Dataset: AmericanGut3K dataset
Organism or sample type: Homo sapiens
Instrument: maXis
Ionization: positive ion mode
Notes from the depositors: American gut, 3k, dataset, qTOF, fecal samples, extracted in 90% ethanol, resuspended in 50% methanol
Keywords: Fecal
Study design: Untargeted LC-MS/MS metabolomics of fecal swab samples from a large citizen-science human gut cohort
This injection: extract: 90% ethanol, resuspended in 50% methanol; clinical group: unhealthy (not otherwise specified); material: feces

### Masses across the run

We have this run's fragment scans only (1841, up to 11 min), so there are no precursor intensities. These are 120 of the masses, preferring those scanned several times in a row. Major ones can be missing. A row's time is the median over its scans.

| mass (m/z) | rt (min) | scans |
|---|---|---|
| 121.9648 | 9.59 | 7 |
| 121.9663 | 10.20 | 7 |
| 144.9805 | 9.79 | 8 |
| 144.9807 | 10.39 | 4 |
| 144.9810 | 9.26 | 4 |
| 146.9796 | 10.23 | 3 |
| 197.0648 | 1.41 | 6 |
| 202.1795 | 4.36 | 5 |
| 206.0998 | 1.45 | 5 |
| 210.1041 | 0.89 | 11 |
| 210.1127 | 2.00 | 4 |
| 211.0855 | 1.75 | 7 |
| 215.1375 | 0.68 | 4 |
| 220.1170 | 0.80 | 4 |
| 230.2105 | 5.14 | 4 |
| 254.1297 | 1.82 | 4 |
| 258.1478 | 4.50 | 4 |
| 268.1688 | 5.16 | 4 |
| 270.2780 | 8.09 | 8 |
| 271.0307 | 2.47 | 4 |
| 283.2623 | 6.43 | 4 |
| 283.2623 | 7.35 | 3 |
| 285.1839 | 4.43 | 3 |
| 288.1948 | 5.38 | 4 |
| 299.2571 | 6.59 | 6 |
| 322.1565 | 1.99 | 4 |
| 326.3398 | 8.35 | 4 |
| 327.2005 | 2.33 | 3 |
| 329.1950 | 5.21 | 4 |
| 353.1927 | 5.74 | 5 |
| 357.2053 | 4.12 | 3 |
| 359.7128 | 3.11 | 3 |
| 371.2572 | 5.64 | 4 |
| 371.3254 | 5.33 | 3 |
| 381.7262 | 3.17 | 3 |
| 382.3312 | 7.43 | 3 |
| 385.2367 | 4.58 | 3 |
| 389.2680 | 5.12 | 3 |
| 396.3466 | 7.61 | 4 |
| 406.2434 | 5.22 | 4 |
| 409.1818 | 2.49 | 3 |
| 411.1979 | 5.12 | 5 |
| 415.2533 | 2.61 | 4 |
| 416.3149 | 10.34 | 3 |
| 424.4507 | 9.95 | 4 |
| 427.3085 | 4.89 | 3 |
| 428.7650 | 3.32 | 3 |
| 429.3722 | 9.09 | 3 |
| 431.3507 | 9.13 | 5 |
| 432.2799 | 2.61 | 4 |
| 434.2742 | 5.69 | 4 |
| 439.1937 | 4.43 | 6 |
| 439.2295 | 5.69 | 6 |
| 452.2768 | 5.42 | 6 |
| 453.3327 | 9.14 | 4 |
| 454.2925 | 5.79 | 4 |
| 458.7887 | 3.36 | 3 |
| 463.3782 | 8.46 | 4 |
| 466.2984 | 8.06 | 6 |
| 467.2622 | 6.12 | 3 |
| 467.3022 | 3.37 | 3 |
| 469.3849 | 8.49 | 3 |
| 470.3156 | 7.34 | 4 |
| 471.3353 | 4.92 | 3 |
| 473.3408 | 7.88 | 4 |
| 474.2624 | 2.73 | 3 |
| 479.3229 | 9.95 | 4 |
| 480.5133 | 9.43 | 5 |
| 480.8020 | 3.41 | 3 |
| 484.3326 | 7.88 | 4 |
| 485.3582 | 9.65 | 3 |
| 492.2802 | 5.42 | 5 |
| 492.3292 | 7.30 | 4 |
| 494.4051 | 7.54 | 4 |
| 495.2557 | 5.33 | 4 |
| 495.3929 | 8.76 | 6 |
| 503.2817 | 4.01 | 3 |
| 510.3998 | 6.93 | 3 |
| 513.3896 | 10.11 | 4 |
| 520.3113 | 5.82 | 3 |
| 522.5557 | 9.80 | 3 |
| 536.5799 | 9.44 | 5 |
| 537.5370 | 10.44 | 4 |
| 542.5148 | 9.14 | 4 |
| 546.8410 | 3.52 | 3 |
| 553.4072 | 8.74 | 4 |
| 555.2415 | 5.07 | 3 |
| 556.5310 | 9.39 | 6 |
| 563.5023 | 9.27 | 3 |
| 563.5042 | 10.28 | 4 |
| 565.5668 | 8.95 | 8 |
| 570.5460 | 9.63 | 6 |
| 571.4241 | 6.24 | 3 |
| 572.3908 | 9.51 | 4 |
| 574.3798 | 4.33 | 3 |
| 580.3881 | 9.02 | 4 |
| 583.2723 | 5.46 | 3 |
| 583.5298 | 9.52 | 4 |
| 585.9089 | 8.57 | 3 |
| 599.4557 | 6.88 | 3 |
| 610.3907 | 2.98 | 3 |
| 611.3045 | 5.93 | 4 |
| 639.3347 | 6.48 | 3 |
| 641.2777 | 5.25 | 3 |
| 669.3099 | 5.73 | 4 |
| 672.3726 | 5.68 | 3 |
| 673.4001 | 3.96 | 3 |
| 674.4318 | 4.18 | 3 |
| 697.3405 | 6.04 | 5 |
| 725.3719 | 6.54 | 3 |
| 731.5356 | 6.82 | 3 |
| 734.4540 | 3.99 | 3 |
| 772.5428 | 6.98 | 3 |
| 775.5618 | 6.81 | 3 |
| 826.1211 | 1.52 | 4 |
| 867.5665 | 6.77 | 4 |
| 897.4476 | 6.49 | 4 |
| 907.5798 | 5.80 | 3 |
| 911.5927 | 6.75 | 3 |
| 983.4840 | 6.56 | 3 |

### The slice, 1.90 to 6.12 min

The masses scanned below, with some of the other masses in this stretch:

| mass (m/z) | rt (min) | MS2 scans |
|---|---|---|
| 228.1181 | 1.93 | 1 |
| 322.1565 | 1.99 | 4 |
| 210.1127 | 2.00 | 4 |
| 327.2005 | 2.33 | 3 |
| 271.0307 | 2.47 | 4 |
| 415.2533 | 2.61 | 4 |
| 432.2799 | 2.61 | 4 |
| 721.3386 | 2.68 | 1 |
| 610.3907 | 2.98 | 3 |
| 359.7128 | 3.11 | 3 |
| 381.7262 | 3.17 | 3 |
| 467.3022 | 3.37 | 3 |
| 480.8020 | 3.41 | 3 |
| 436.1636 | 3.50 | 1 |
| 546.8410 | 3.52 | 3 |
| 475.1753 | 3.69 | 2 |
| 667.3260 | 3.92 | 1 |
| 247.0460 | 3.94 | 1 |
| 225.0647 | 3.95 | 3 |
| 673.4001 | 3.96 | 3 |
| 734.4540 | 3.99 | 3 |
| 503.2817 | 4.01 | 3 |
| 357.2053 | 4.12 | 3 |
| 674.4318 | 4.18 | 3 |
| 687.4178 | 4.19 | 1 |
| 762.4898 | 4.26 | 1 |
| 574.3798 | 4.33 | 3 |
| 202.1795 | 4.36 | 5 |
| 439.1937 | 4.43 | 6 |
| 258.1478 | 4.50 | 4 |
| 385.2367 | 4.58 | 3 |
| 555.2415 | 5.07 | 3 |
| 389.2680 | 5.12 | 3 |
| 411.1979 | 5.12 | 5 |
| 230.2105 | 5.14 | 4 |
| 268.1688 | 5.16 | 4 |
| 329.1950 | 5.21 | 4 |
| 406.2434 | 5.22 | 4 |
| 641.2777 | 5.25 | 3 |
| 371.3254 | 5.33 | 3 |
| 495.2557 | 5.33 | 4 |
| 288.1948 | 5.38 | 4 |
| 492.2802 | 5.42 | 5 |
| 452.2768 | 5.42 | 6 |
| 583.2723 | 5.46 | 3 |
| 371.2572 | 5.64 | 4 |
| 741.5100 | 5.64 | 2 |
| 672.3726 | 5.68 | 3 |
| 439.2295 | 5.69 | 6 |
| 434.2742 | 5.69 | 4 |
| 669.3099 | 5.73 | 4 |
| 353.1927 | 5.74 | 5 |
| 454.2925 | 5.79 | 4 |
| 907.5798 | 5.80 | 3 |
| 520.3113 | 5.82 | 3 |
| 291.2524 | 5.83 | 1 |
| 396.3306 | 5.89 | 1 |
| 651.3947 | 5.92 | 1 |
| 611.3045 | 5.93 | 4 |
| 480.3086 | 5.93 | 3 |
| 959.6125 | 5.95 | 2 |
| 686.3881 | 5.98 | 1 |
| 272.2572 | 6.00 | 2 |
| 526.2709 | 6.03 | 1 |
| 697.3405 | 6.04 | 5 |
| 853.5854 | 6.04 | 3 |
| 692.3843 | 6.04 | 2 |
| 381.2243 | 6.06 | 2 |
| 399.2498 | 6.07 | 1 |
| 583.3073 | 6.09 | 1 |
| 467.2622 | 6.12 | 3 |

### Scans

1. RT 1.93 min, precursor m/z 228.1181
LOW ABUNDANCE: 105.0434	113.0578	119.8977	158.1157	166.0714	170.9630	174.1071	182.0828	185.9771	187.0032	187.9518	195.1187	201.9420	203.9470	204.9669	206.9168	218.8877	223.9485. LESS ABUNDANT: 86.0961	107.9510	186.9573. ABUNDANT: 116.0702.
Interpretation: Small ions: 116.0702 C5H10NO2+, 86.0961 C5H12N+. No formula scored well. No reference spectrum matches.

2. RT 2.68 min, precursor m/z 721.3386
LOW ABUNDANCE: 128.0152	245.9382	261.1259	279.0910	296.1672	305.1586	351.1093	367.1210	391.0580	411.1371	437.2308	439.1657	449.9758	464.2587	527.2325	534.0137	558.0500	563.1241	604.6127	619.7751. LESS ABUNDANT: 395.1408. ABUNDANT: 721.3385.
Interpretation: Tentative composition C43H46N4NaO5+. Another ion of the same compound would help confirm this. Confidence 0.65.
Fragment ions: 721.3385 = precursor; 464.2587 = C32H34NO2+

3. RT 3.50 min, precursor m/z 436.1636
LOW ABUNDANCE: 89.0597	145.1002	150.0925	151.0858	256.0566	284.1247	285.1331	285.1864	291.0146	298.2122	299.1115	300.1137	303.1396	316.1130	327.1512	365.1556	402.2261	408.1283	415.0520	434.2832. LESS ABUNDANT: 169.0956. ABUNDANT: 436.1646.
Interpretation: Mass differences fit C2H4 to 408.1283. Small ions: 89.0597 C4H9O2+. No formula scored well. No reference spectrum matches.

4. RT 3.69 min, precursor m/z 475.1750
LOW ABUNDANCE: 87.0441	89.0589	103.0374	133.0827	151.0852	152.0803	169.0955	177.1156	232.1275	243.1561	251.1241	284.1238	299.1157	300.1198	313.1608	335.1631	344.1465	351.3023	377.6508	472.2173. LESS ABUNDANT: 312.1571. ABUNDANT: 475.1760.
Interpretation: [M+H]+ of C21H26N6O5S, probably CCCc1nc(C)c2c(=O)[nH]c(-c3cc(S(=O)(=O)N4CCNC(=O)C4)ccc3OCC)nn12. Confidence 0.72.
Fragment ions: 232.1275 = C9H18N3O4+; 177.1156 = C6H17N4S+; 169.0955 = C8H13N2O2+; 152.0803 = C7H10N3O+; 151.0852 = C8H11N2O+; 103.0374 = C4H7O3+; 87.0441 = C4H7O2+
Possible structures for C21H26N6O5S [M+H]+ (probability): CCCc1nc(C)c2c(=O)[nH]c(-c3cc(S(=O)(=O)N4CCNC(=O)C4)ccc3OCC)nn12 (0.72); something else (0.28)

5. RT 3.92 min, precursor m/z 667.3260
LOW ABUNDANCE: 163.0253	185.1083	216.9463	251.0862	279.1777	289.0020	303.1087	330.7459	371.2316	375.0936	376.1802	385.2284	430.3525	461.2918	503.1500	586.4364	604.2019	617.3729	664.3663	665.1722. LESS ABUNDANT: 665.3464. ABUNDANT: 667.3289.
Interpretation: Composition C29H56KO14+; not identified further. Another ion of the same compound would help confirm this.

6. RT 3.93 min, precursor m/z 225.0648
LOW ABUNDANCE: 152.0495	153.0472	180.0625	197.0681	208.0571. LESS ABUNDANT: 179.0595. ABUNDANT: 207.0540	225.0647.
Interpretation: Level 2: phenazine-1-carboxylic acid | C13H8N2O2 | [M+H]+ | O=C(O)c1cccc2nc3ccccc3nc12.
Fragment ions: 225.0647 = precursor; 207.0540 = C13H7N2O+ (H2O lost); 197.0681 = C12H9N2O+ (CO lost); 179.0595 = C12H7N2+ (CH2O2 lost); 152.0495 = C11H6N+ (C2H3NO2 lost)

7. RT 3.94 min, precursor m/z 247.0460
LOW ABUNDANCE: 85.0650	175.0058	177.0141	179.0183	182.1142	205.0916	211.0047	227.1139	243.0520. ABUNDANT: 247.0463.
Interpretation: Elutes with scan 6, and together they fit one molecule, C13H8N2O2, as [M+H]+ there and [M+Na]+ here. So this ion is probably C13H8N2NaO2+.

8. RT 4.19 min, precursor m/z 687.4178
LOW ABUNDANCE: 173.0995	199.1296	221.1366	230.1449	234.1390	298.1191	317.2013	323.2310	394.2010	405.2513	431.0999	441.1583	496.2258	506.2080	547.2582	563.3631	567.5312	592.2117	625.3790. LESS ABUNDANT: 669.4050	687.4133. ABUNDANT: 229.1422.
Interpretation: Tentative composition C32H63O15+. Another ion of the same compound would help confirm this. Confidence 0.57.
Fragment ions: 687.4133 = precursor; 669.4050 = C32H61O14+ (H2O lost); 625.3790 = C30H57O13+ (C2H6O2 lost); 547.2582 = C22H43O15+ (C10H20 lost); 229.1422 = C12H21O4+; 221.1366 = C10H21O5+

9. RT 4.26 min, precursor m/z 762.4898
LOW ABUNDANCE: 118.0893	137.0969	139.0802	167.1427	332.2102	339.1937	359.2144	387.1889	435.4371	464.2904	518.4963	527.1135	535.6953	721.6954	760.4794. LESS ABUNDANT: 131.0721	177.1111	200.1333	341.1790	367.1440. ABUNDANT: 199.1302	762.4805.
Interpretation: Small ions: 137.0969 C9H13O+. No formula scored well. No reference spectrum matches.

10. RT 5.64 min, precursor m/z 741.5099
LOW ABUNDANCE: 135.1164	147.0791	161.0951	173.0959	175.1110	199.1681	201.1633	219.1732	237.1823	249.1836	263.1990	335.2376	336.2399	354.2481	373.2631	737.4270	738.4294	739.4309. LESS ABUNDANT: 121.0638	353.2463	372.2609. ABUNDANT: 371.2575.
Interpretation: Composition C48H69O6+; not identified further. Confidence 0.99. Likely class: Steroids and steroid derivatives.
Fragment ions: 371.2575 = C24H35O3+; 353.2463 = C24H33O2+; 237.1823 = C15H25O2+; 219.1732 = C15H23O+; 201.1633 = C15H21+; 199.1681 = C12H23O2+; 161.0951 = C11H13O+; 147.0791 = C10H11O+; 121.0638 = C8H9O+

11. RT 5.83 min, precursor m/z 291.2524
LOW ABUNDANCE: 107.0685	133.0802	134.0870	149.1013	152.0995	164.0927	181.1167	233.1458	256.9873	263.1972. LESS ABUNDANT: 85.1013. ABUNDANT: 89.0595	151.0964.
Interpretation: Likely formula C16H34O4 ([M+H]+, ion C16H35O4+). Confidence 0.95.
Fragment ions: 151.0964 = C6H15O4+ (C10H20 lost); 107.0685 = C4H11O3+ (C12H24O lost); 85.1013 = C6H13+

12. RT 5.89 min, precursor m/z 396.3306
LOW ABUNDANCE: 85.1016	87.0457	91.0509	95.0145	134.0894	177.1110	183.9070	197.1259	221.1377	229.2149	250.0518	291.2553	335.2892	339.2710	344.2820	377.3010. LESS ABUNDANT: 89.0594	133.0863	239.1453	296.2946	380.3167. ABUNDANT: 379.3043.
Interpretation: Likely formula C20H42O6 ([M+NH4]+, ion C20H46NO6+). Confidence 0.93.
Fragment ions: 379.3043 = C20H43O6+ (NH3 lost); 296.2946 = C19H38NO+; 239.1453 = C10H23O6+ (C10H23N lost); 177.1110 = C8H17O4+; 133.0863 = C6H13O3+; 89.0594 = C4H9O2+; 85.1016 = C6H13+
Possible structures for C20H42O6 [M+NH4]+ (probability): 2-[2-[2-[2-(2-decoxyethoxy)ethoxy]ethoxy]ethoxy]ethanol, CCCCCCCCCCOCCOCCOCCOCCOCCO (0.45); CCCCCCC(C)CCOCCOCCOCCOCCOCCO (0.07); CCC(C)CCCCCCOCCOCCOCCOCCOCCO (0.06); CC(C)CCCC(C)CCOCCOCCOCCOCCOCCO (0.05); CC(C)CCCCCCCOCCOCCOCCOCCOCCO (0.03); something else (0.34)

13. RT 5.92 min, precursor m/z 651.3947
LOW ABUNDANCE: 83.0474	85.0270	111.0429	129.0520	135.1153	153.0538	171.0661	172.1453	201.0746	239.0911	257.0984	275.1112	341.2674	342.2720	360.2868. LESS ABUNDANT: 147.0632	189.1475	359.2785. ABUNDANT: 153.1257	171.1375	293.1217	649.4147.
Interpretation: Likely formula C32H58O13 ([M+H]+, ion C32H59O13+). Confidence 0.96.
Fragment ions: 359.2785 = C20H39O5+; 341.2674 = C20H37O4+; 293.1217 = C12H21O8+; 275.1112 = C12H19O7+; 257.0984 = C12H17O6+; 239.0911 = C12H15O5+; 201.0746 = C9H13O5+; 189.1475 = C10H21O3+; 171.1375 = C10H19O2+; 153.1257 = C10H17O+; 153.0538 = C8H9O3+; 147.0632 = C6H11O4+; 135.1153 = C10H15+; 111.0429 = C6H7O2+; 85.0270 = C4H5O2+; 83.0474 = C5H7O+
Possible structures for C32H58O13 [M+H]+ (probability): Rha-Rha-C10-C10, CCCCCCCC(CC(=O)O)OC(=O)CC(CCCCCCC)OC1OC(C)C(O)C(O)C1OC1OC(C)C(O)C(O)C1O (0.18); CCCCCCCC(CC(=O)O)OC(=O)CC(CCCCCCC)OC1OC(C)C(O)C(OC2OC(C)C(O)C(O)C2O)C1O (0.07); something else (0.75)

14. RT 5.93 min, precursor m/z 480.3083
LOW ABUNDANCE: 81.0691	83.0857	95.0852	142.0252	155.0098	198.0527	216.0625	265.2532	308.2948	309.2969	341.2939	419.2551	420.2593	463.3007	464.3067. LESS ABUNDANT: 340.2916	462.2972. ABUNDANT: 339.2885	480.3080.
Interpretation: Lipid: LPE 18:1 (C23H46NO7P, [M+H]+).
Fragment ions: 480.3080 = precursor; 462.2972 = C23H45NO6P+ (H2O lost); 419.2551 = C21H40O6P+ (C2H7NO lost); 339.2885 = C21H39O3+ (C2H8NO4P lost); 308.2948 = C20H38NO+ (C3H9O6P lost)

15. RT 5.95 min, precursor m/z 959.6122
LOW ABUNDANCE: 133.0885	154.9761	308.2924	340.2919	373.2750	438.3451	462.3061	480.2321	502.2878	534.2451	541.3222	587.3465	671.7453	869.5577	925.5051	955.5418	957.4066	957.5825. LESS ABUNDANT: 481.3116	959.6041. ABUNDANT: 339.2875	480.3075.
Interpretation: Appears at about the same time as scan 14, and the two masses fit one molecule, C23H46NO7P, as [M+H]+ there and [2M+H]+ here. Tentatively the lipid LPE 18:1 (C23H46NO7P, [2M+H]+). Another ion of the same compound would help confirm this. Confidence 0.64.
Fragment ions: 959.6041 = precursor; 308.2924 = C20H38NO+

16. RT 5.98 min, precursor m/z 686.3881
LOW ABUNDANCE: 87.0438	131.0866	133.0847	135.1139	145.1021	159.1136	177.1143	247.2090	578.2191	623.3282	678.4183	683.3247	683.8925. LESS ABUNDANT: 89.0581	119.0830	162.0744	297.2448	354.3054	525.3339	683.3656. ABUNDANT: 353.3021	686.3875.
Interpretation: Small ions: 89.0581 C4H9O2+, 87.0438 C4H7O2+. No formula scored well. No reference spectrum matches.

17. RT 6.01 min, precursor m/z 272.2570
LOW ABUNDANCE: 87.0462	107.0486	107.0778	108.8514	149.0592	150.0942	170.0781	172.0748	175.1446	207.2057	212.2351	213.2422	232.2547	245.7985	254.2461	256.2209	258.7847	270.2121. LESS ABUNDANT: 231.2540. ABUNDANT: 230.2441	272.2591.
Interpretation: Composition C16H34NO2+; not identified further. This scan alone may not settle the call.

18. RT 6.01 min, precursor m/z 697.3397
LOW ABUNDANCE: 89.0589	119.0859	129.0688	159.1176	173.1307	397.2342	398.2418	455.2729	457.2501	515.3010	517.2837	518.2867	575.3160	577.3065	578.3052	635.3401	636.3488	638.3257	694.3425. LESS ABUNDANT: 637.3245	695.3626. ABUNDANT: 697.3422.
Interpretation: Tentative composition C33H54NaO14+. This scan alone may not settle the call. Confidence 0.80.
Fragment ions: 697.3422 = precursor; 637.3245 = C33H49O12+; 635.3401 = C32H52NaO11+ (CH2O3 lost); 517.2837 = C22H45O13+ (C11H9NaO lost); 457.2501 = C25H38NaO6+; 455.2729 = C26H40NaO5+; 397.2342 = C23H34NaO4+; 129.0688 = C10H9+; 119.0859 = C9H11+; 89.0589 = C4H9O2+

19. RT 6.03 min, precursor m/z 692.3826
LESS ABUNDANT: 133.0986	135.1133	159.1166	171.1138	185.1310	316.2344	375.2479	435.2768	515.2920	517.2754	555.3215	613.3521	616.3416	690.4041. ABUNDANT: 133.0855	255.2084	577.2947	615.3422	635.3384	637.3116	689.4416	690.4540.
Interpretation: Tentative composition C33H58NO14+. This scan alone may not settle the call. Confidence 0.77.
Fragment ions: 613.3521 = C32H53O11+ (CH5NO3 lost); 577.2947 = C31H45O10+; 375.2479 = C23H35O4+; 255.2084 = C19H27+; 185.1310 = C14H17+; 159.1166 = C12H15+; 133.0855 = C6H13O3+

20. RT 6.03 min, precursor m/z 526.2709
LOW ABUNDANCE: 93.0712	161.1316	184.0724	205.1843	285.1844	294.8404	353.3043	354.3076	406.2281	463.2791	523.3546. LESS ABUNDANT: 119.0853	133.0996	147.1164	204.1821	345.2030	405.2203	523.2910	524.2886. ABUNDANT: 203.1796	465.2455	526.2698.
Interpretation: Small ions: 161.1316 C12H17+, 147.1164 C11H15+, 119.0853 C9H11+. No formula scored well. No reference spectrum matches.

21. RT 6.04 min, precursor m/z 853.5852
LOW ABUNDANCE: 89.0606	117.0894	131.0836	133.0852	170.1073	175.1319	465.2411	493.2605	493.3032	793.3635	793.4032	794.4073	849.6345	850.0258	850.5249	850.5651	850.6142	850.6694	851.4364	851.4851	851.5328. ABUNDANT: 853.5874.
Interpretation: Tentative composition C42H86NaO15+. Another ion of the same compound would help confirm this.

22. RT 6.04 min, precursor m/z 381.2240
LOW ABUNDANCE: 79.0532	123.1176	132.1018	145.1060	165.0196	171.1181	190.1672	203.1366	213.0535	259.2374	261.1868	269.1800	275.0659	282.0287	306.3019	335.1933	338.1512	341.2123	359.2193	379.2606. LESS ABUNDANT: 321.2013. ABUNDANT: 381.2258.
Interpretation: Tentative composition C19H34NaO6+. This scan alone may not settle the call. Confidence 0.81.
Fragment ions: 381.2258 = precursor; 321.2013 = C17H30NaO4+ (C2H4O2 lost); 123.1176 = C9H15+; 79.0532 = C6H7+

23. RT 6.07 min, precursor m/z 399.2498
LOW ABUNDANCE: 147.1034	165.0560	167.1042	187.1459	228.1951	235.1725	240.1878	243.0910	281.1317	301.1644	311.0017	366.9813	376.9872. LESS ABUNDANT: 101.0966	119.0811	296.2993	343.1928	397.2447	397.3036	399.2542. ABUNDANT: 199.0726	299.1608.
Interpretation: [M+H]+ of C18H39O7P; best candidate, uncertain: Tri(butoxyethyl)phosphate, CCCCOCCOP(=O)(OCCOCCCC)OCCOCCCC. Confidence 0.58.
Fragment ions: 299.1608 = C12H28O6P+ (C6H12O lost); 187.1459 = C14H19+; 167.1042 = C10H15O2+; 101.0966 = C6H13O+
Possible structures for C18H39O7P [M+H]+ (probability): Tri(butoxyethyl)phosphate, CCCCOCCOP(=O)(OCCOCCCC)OCCOCCCC (0.73); tris[1-(2-methylpropoxy)ethyl] phosphate, CC(C)COC(C)OP(=O)(OC(C)OCC(C)C)OC(C)OCC(C)C (0.04); something else (0.23)

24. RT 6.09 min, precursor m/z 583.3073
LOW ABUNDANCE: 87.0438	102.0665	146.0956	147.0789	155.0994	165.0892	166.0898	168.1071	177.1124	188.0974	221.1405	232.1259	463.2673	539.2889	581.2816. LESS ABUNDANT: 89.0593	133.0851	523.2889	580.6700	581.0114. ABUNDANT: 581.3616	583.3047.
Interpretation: Small ions: 89.0593 C4H9O2+, 87.0438 C4H7O2+. No formula scored well. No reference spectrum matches.

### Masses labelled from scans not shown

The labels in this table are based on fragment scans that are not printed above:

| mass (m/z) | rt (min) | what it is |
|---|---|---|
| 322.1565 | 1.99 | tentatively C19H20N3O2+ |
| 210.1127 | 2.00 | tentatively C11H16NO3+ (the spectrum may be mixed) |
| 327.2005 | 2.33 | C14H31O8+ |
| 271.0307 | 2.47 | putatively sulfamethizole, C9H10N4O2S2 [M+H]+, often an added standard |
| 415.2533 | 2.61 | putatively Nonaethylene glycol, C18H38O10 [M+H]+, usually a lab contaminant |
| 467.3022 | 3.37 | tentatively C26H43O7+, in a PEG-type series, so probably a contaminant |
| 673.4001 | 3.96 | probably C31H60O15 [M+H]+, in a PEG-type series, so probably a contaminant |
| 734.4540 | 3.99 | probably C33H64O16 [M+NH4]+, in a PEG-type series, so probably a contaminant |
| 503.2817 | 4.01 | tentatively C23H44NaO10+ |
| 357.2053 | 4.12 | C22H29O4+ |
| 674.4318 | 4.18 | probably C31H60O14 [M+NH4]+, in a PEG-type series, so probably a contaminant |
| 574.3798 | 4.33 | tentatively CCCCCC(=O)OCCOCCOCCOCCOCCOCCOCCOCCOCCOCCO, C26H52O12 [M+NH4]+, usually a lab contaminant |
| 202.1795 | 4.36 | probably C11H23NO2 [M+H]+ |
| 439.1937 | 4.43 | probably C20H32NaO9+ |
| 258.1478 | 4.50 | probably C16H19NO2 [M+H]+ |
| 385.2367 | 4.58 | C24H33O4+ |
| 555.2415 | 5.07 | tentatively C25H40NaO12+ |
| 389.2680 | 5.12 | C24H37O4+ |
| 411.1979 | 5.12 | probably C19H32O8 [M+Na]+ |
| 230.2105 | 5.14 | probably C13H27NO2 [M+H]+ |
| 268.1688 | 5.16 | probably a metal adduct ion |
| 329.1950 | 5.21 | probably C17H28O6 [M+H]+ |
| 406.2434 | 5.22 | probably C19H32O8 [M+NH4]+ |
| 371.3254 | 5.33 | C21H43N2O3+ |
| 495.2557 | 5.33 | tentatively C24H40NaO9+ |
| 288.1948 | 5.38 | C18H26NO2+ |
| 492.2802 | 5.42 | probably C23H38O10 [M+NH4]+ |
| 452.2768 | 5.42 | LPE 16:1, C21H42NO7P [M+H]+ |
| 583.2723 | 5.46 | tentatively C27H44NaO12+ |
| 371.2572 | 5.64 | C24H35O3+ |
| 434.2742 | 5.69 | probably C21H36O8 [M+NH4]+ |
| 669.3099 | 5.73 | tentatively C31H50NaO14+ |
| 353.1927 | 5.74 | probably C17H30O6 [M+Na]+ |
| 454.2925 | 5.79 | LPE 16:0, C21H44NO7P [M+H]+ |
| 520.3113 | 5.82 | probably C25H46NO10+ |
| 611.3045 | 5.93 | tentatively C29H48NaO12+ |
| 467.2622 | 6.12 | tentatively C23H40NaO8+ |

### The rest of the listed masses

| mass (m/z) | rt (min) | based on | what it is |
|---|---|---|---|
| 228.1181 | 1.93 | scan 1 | unknown |
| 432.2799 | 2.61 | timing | probably [M+NH4]+ of the molecule that gives 415.2533 (putatively Nonaethylene glycol), usually a lab contaminant |
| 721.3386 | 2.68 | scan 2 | tentatively C43H46N4NaO5+ |
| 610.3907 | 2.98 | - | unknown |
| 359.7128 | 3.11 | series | probably an ethoxylated polymer, in a series 44.026 Da apart in neutral mass |
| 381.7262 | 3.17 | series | probably an ethoxylated polymer, in a series 44.026 Da apart in neutral mass |
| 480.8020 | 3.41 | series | probably an ethoxylated polymer, in a series 44.026 Da apart in neutral mass |
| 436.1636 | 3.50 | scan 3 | unknown |
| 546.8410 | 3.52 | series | probably an ethoxylated polymer, in a series 44.026 Da apart in neutral mass |
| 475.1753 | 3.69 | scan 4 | likely CCCc1nc(C)c2c(=O)[nH]c(-c3cc(S(=O)(=O)N4CCNC(=O)C4)ccc3OCC)nn12, C21H26N6O5S [M+H]+ |
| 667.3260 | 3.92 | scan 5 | probably C29H56KO14+ |
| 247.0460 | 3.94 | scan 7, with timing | probably [M+Na]+ of the molecule that gives 225.0647 (putatively phenazine-1-carboxylic acid) |
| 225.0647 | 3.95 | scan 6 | putatively phenazine-1-carboxylic acid, C13H8N2O2 [M+H]+ |
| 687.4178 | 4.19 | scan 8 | tentatively C32H63O15+ |
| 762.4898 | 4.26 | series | probably an ethoxylated polymer, in a series 44.026 Da apart in neutral mass |
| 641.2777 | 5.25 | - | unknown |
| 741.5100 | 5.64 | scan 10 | C48H69O6+ |
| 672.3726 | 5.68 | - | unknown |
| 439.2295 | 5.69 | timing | probably [M+Na]+ of the molecule that gives 434.2742 (C21H36O8) |
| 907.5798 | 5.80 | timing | probably [2M+H]+ of the molecule that gives 454.2925 (LPE 16:0) |
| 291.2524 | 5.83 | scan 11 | probably C16H34O4 [M+H]+ |
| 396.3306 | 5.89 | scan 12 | probably C20H42O6 [M+NH4]+ |
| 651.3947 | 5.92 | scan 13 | probably C32H58O13 [M+H]+ |
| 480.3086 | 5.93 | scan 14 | LPE 18:1, C23H46NO7P [M+H]+ |
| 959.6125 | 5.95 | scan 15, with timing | probably [2M+H]+ of the molecule that gives 480.3086 (LPE 18:1) |
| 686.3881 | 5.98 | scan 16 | unknown |
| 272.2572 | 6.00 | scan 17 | probably C16H34NO2+ |
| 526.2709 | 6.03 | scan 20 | unknown |
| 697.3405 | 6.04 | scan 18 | tentatively C33H54NaO14+ |
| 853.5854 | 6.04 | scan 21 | tentatively C42H86NaO15+ |
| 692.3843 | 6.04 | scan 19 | tentatively C33H58NO14+ |
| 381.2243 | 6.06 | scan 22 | tentatively C19H34NaO6+ |
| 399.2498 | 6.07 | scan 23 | tentatively Tri(butoxyethyl)phosphate, C18H39O7P [M+H]+, usually a lab contaminant |
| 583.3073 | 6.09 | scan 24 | unknown |

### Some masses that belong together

- At 2.61 min, 2 masses probably come from one molecule, putatively Nonaethylene glycol (C18H38O10), usually a lab contaminant: 415.2533 [M+H]+ and 432.2799 [M+NH4]+.
- At 3.95 min, 2 masses probably come from one molecule, putatively phenazine-1-carboxylic acid (C13H8N2O2): 225.0647 [M+H]+ and 247.0460 [M+Na]+.
- At 5.69 min, 2 masses probably come from one molecule, C21H36O8: 434.2742 [M+NH4]+ and 439.2295 [M+Na]+.
- At 5.79 min, 2 masses probably come from one molecule, LPE 16:0 (C21H44NO7P): 454.2925 [M+H]+ and 907.5798 [2M+H]+.
- At 5.93 min, 2 masses probably come from one molecule, LPE 18:1 (C23H46NO7P): 480.3086 [M+H]+ and 959.6125 [2M+H]+.